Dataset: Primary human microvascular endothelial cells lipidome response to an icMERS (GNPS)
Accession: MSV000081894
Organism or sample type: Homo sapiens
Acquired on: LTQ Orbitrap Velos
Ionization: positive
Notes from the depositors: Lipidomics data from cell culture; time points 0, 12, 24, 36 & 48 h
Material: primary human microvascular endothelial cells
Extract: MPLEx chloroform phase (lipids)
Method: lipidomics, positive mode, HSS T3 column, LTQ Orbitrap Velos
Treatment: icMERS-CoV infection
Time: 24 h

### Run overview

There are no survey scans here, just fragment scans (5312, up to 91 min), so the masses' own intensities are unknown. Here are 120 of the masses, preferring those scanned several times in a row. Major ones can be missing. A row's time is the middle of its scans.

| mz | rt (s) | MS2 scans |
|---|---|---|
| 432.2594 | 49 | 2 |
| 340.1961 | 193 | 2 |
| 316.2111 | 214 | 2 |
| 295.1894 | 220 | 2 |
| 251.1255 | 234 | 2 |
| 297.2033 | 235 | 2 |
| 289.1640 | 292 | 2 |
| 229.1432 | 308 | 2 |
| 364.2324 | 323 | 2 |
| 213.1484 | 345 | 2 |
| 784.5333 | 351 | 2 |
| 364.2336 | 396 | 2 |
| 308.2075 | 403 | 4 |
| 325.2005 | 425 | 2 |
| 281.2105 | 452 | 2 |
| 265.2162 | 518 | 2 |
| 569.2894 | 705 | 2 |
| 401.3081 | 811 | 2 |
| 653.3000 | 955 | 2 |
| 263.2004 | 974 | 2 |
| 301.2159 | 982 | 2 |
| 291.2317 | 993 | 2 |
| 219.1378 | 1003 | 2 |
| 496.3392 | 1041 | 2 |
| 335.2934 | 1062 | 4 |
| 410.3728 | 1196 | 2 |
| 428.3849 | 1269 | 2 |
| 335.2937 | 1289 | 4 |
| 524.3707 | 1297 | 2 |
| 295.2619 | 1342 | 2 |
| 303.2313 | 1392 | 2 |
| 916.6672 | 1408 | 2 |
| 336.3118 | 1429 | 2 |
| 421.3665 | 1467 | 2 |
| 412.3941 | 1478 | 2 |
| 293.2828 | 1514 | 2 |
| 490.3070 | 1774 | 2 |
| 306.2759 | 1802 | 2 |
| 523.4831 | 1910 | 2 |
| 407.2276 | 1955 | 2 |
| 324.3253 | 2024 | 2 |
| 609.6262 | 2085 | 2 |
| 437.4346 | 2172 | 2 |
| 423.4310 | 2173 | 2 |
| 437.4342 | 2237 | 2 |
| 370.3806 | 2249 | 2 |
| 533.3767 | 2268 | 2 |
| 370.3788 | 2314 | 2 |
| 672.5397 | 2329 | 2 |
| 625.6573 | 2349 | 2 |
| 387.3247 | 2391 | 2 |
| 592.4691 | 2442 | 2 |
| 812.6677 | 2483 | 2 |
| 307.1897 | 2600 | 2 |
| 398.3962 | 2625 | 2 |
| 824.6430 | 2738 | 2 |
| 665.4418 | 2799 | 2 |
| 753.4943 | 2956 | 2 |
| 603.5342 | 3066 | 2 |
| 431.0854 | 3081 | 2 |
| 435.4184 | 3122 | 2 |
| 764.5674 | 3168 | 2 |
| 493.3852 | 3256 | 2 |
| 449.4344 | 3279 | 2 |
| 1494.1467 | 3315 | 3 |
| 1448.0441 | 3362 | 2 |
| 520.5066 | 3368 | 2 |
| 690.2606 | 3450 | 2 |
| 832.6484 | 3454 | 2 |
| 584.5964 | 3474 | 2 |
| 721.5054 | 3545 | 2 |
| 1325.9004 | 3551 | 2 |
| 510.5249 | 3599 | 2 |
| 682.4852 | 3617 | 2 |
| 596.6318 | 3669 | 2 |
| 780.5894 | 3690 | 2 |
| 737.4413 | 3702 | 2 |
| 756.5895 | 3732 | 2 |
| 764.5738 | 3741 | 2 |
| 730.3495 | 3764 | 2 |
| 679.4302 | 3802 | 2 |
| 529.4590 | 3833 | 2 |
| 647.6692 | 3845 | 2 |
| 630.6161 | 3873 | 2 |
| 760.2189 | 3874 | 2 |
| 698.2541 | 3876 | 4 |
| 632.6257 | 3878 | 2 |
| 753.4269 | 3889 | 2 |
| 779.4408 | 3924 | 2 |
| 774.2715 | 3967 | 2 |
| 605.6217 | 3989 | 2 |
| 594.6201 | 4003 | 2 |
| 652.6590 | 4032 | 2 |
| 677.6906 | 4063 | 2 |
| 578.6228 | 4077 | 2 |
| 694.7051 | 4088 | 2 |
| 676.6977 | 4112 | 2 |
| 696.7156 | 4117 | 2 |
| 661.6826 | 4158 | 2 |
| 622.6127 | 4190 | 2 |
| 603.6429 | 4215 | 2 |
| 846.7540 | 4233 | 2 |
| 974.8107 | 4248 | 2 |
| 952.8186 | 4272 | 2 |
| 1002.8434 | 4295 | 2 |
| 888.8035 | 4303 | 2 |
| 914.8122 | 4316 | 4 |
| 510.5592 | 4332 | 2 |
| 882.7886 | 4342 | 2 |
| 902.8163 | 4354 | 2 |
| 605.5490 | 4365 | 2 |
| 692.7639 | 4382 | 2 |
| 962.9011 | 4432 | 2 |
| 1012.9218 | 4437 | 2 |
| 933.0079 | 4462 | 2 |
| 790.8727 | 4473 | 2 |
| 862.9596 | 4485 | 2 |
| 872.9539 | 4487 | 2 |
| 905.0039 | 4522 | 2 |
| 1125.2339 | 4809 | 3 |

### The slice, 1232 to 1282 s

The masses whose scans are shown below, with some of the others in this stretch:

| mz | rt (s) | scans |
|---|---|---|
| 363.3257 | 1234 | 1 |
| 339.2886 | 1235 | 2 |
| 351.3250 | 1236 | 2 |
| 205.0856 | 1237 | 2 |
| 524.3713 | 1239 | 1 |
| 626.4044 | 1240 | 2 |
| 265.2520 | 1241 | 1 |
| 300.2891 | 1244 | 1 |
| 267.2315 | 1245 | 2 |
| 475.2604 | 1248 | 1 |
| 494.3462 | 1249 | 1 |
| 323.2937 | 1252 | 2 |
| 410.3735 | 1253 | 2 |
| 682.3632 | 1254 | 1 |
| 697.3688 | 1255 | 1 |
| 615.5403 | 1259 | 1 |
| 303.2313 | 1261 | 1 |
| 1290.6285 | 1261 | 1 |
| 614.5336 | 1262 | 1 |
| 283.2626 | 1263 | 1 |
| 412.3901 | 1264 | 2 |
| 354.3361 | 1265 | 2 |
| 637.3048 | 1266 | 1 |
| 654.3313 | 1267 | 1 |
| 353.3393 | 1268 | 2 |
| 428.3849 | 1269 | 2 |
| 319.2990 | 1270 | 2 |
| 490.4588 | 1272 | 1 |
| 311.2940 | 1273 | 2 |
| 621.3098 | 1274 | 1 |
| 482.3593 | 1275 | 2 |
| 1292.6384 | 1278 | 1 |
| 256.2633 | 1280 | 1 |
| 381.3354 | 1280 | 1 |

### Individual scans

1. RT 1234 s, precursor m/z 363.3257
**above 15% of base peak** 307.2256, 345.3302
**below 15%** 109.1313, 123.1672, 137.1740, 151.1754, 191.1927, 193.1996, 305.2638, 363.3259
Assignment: Best ion formula, uncertain: C24H43O2+. A better scan would help confirm this. Much of the strong signal is not assigned to this ion.

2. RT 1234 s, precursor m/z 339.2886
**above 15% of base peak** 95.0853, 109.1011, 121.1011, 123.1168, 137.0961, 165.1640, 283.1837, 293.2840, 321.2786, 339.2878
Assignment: Ion C21H39O3+, likely [M+H]+ of C21H38O3; structure open. (p = 0.75).
Assigned peaks:
- 95.0853 C7H11+
- 109.1011 C8H13+
- 121.1011 C9H13+
- 123.1168 C9H15+
- 137.0961 C9H13O+
- 165.1640 C12H21+
- 293.2840 C20H37O+
- 321.2786 C21H37O2+
- 339.2878 C21H39O3+ (precursor)

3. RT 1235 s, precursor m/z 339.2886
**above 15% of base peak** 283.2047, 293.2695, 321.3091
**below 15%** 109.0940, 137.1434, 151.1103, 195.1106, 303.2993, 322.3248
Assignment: Best ion formula, uncertain: C21H39O3+. A better scan would help confirm this. Much of the strong signal is not assigned to this ion.

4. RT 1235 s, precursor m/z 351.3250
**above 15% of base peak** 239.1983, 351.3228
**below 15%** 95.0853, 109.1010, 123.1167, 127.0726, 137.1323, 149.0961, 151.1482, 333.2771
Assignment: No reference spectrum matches. Formula: undetermined. Fragments with one fitting formula: 151.1482 C11H19+, 149.0961 C10H13O+, 137.1323 C10H17+, 123.1167 C9H15+, 109.1010 C8H13+, 95.0853 C7H11+.

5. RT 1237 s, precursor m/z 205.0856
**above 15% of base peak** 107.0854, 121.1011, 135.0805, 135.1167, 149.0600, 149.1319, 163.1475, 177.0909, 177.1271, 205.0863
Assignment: The ion is C12H13O3+.

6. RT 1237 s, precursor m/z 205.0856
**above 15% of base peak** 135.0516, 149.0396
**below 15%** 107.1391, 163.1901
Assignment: Best ion formula, uncertain: C12H13O3+. A better scan would help confirm this.

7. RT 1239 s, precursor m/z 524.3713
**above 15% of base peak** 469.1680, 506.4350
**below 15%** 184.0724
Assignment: Best ion formula, uncertain: C26H55NO7P+. A better scan would help confirm this. Much of the strong signal is not assigned to this ion.

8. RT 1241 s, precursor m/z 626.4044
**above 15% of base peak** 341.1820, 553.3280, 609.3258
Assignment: The ion is C37H56NO7+. A better scan would help confirm this. Much of the strong signal is not assigned to this ion.

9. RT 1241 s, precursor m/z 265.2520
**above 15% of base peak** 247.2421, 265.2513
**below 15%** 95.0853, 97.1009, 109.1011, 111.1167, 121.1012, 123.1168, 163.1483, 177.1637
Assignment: The ion is C18H33O+. (p = 1.00).
Assigned peaks:
- 95.0853 C7H11+
- 97.1009 C7H13+
- 109.1011 C8H13+
- 111.1167 C8H15+
- 121.1012 C9H13+
- 123.1168 C9H15+
- 163.1483 C12H19+
- 177.1637 C13H21+
- 247.2421 C18H31+
- 265.2513 C18H33O+ (precursor)

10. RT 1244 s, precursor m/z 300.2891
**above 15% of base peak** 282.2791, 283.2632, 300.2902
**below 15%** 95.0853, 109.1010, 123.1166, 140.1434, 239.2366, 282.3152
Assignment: Tentatively Palmitoylethanolamide, CCCCCCCCCCCCCCCC(=O)NCCO or a related isomer (C18H37NO2, [M+H]+). (p = 0.59). Likely class: Organonitrogen compounds.
Assigned peaks:
- 95.0853 C7H11+
- 109.1010 C8H13+
- 123.1166 C9H15+
- 140.1434 C9H18N+
- 239.2366 C16H31O+
- 282.2791 C18H36NO+
- 283.2632 C18H35O2+
- 300.2902 C18H38NO2+ (precursor)

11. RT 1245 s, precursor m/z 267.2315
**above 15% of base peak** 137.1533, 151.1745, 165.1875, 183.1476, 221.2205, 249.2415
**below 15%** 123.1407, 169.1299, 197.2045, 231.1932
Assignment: Best ion formula, uncertain: C17H31O2+. Much of the strong signal is not assigned to this ion.

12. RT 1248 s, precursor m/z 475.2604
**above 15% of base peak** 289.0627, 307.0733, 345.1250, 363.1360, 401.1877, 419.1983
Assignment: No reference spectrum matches. Tentative formulas, best first: C27H40O5P+ 0.56. If right, neutral C27H39O5P, [M+H]+. Under C27H40O5P+: fragments: 419.1983 C23H32O5P+, 401.1877 C23H30O4P+, 363.1360 C19H24O5P+, 345.1250 C19H22O4P+, 307.0733 C15H16O5P+, 289.0627 C15H14O4P+. Precursor loses C4H8 to 419.1983.

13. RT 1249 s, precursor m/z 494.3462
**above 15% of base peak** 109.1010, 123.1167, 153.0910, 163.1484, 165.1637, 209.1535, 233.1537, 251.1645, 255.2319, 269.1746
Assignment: The ion is C28H48NO6+. (p = 0.98).
Assigned peaks:
- 109.1010 C8H13+
- 123.1167 C9H15+
- 153.0910 C9H13O2+
- 163.1484 C12H19+
- 165.1637 C12H21+
- 209.1535 C13H21O2+
- 233.1537 C15H21O2+
- 251.1645 C15H23O3+
- 255.2319 C16H31O2+
- 269.1746 C15H25O4+

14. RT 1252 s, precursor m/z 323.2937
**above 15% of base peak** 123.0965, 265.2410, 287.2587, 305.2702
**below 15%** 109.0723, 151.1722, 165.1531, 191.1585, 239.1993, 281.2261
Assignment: The ion is C21H39O2+. A better scan would help confirm this. Much of the strong signal is not assigned to this ion.

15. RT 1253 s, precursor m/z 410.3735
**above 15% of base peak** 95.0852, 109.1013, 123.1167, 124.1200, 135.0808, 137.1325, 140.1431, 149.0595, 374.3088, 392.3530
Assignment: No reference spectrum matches. Formula: undetermined. Fragments with one fitting formula: 140.1431 C9H18N+, 137.1325 C10H17+, 135.0808 C9H11O+, 123.1167 C9H15+, 109.1013 C8H13+, 95.0852 C7H11+.

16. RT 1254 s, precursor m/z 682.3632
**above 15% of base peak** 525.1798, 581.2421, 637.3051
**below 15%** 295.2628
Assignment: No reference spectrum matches. Tentative formulas, best first: C31H56NO15+ 0.82. Under C31H56NO15+: peaks explained: 637.3051 C29H49O15+, 581.2421 C25H41O15+, 525.1798 C21H33O15+, 295.2628 C19H35O2+. Precursor loses C2H7N to 637.3051.

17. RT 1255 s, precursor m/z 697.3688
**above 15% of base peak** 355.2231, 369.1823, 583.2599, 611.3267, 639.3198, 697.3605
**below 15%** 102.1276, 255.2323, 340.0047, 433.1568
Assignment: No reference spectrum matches. Tentative formulas, best first: C39H57N2O5S2+ 0.11. Fragments with one fitting formula: 102.1276 C6H16N+.

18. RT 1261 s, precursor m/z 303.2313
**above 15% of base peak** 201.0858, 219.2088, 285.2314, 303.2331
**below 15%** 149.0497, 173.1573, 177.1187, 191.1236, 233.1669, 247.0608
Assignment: The ion is C20H31O2+. A better scan would help confirm this. Much of the strong signal is not assigned to this ion.

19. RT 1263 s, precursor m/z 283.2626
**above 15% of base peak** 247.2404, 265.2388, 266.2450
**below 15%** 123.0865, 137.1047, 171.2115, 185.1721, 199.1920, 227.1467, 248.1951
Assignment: Best ion formula, uncertain: C18H35O2+. Much of the strong signal is not assigned to this ion.

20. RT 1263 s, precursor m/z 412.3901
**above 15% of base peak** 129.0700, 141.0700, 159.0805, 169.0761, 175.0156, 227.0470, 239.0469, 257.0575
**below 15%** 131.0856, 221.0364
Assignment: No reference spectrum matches. Formula: undetermined. Fragments with one fitting formula: 141.0700 C11H9+, 131.0856 C10H11+, 129.0700 C10H9+.

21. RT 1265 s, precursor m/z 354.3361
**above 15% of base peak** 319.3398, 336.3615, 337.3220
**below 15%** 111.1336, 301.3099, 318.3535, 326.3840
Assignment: Best ion formula, uncertain: C22H44NO2+. Much of the strong signal is not assigned to this ion.

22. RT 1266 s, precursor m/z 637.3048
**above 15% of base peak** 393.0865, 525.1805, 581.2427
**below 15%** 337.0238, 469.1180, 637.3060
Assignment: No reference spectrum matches. Tentative formulas, best first: C29H49O15+ 0.84. If right, neutral C29H48O15, [M+H]+. Under C29H49O15+: assigned product ions: 581.2427 C25H41O15+, 525.1805 C21H33O15+, 469.1180 C17H25O15+, 393.0865 C11H21O15+. Precursor loses C4H8 to 581.2427.

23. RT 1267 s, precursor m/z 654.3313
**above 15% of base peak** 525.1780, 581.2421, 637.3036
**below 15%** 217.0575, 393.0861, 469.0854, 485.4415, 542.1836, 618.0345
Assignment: Best ion formula, uncertain: C33H54NO8P2+. (p = 0.58).
Candidates for C33H50O8P2 [M+NH4]+, with the chance of each:
- CC(C)(C)c1ccc(OP2(=O)OCC3(CO2)COP(=O)(Oc2ccc(C(C)(C)C)cc2C(C)(C)C)OC3)c(C(C)(C)C)c1: 0.33
- none of these: 0.67
Assigned peaks:
- 393.0861 C15H23O8P2+
- 525.1780 C25H35O8P2+
- 581.2421 C29H43O8P2+
- 637.3036 C33H51O8P2+

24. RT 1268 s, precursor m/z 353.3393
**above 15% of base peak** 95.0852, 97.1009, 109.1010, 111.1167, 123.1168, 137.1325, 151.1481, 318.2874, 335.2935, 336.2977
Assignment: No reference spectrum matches. Formula: undetermined. Fragments with one fitting formula: 151.1481 C11H19+, 137.1325 C10H17+, 123.1168 C9H15+, 111.1167 C8H15+, 109.1010 C8H13+, 97.1009 C7H13+, 95.0852 C7H11+.

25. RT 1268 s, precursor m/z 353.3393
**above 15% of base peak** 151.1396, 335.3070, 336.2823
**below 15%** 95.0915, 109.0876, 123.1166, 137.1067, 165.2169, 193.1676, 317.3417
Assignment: Best ion formula, uncertain: C23H45O2+. A better scan would help confirm this. Much of the strong signal is not assigned to this ion.

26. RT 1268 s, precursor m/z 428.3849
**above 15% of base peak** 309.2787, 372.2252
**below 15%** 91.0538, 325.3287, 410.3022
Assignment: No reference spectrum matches. Tentative formulas, best first: C24H50N3O3+ 0.08.

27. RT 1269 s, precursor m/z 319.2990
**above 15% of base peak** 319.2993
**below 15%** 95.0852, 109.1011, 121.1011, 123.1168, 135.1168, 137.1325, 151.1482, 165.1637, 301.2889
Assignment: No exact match. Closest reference: FA 18:2 ([M+H-H2O]+ 263.2369), shifted by +56.0626 (+C4H8). 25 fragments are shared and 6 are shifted. Ion formula C22H39O+. Probably C4H8 more (longer chain); the site is not known. Treat the relationship as a lead only.
Assigned peaks:
- 95.0852 C7H11+
- 109.1011 C8H13+
- 121.1011 C9H13+
- 123.1168 C9H15+
- 135.1168 C10H15+
- 137.1325 C10H17+
- 151.1482 C11H19+
- 165.1637 C12H21+
- 301.2889 C22H37+
- 319.2993 C22H39O+ (precursor)

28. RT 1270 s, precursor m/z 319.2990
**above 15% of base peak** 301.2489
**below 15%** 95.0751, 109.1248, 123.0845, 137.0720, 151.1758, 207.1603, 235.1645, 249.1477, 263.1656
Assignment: The ion is C22H39O+. A better scan would help confirm this. Much of the strong signal is not assigned to this ion.

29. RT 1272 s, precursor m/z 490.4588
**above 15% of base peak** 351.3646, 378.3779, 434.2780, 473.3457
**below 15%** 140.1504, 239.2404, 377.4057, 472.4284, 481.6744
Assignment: The ion is C28H56N7+. A better scan would help confirm this. Much of the strong signal is not assigned to this ion.

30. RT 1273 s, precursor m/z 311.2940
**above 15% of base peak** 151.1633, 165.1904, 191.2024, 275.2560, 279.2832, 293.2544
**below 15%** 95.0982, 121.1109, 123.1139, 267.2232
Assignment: Best ion formula, uncertain: C20H39O2+. Much of the strong signal is not assigned to this ion.

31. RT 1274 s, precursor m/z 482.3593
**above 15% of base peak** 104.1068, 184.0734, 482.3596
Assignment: Likely the lipid LPC O-16:0 (C24H52NO6P, [M+H]+). (p = 0.83).
Assigned peaks:
- 104.1068 C5H14NO+
- 184.0734 C5H15NO4P+
- 482.3596 C24H53NO6P+ (precursor)

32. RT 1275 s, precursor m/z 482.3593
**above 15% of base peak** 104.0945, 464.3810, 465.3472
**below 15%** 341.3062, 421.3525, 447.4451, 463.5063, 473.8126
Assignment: The ion is C24H53NO6P+. A better scan would help confirm this. Much of the strong signal is not assigned to this ion.

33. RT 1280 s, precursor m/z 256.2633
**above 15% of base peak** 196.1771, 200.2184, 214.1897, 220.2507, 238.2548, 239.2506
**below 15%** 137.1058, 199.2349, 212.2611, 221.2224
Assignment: Best ion formula, uncertain: C16H34NO+.

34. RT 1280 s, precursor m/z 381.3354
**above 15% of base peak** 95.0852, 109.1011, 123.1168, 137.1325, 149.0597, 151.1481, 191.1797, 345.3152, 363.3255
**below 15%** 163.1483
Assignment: Ion C24H45O3+, likely [M+H]+ of C24H44O3; structure open. (p = 0.81).
Assigned peaks:
- 95.0852 C7H11+
- 109.1011 C8H13+
- 123.1168 C9H15+
- 137.1325 C10H17+
- 151.1481 C11H19+
- 163.1483 C12H19+
- 191.1797 C14H23+
- 345.3152 C24H41O+
- 363.3255 C24H43O2+

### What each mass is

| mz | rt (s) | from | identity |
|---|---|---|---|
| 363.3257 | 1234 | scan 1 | tentatively C24H43O2+ (the spectrum may be mixed) |
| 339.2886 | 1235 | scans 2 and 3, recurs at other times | probably C21H38O3 [M+H]+ (perhaps background, or a peak's tail) |
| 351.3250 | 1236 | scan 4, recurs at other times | unknown (perhaps background, or a peak's tail) |
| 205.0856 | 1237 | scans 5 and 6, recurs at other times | probably C12H13O3+ (perhaps background, or a peak's tail) |
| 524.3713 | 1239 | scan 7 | tentatively C26H55NO7P+ (the spectrum may be mixed) |
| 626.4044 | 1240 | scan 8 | probably C37H56NO7+ (the spectrum may be mixed) |
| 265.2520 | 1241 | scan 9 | C18H33O+ |
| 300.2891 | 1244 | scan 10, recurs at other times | tentatively Palmitoylethanolamide or an isomer, C18H37NO2 [M+H]+ (perhaps background, or a peak's tail) |
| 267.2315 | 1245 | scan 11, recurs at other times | tentatively C17H31O2+ (the spectrum may be mixed) (perhaps background, or a peak's tail) |
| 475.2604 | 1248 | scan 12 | unknown |
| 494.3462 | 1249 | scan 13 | C28H48NO6+ |
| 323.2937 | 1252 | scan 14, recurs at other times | probably C21H39O2+ (the spectrum may be mixed) (perhaps background, or a peak's tail) |
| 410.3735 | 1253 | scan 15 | unknown |
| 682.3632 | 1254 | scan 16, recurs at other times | unknown (perhaps background, or a peak's tail) |
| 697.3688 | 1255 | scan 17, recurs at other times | unknown (perhaps background, or a peak's tail) |
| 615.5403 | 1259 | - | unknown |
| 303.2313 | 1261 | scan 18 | probably C20H31O2+ (the spectrum may be mixed) |
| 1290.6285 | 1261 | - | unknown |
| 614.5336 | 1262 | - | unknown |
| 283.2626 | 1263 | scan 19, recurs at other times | tentatively C18H35O2+ (the spectrum may be mixed) (perhaps background, or a peak's tail) |
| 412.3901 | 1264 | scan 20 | unknown |
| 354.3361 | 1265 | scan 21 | tentatively C22H44NO2+ (the spectrum may be mixed) |
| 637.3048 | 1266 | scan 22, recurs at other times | unknown (perhaps background, or a peak's tail) |
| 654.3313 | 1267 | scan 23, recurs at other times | tentatively C33H54NO8P2+ (perhaps background, or a peak's tail) |
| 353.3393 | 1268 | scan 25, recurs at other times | tentatively C23H45O2+ (the spectrum may be mixed) (perhaps background, or a peak's tail) |
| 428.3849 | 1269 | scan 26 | unknown |
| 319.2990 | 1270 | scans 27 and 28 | C22H39O+ |
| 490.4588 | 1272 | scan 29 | probably C28H56N7+ (the spectrum may be mixed) |
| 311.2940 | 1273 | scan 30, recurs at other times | tentatively C20H39O2+ (the spectrum may be mixed) (perhaps background, or a peak's tail) |
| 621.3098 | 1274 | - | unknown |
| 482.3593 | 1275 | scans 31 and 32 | likely LPC O-16:0, C24H52NO6P [M+H]+ |
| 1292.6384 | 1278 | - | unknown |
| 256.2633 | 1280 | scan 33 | tentatively C16H34NO+ |
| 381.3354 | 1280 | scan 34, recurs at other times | probably C24H44O3 [M+H]+ (perhaps background, or a peak's tail) |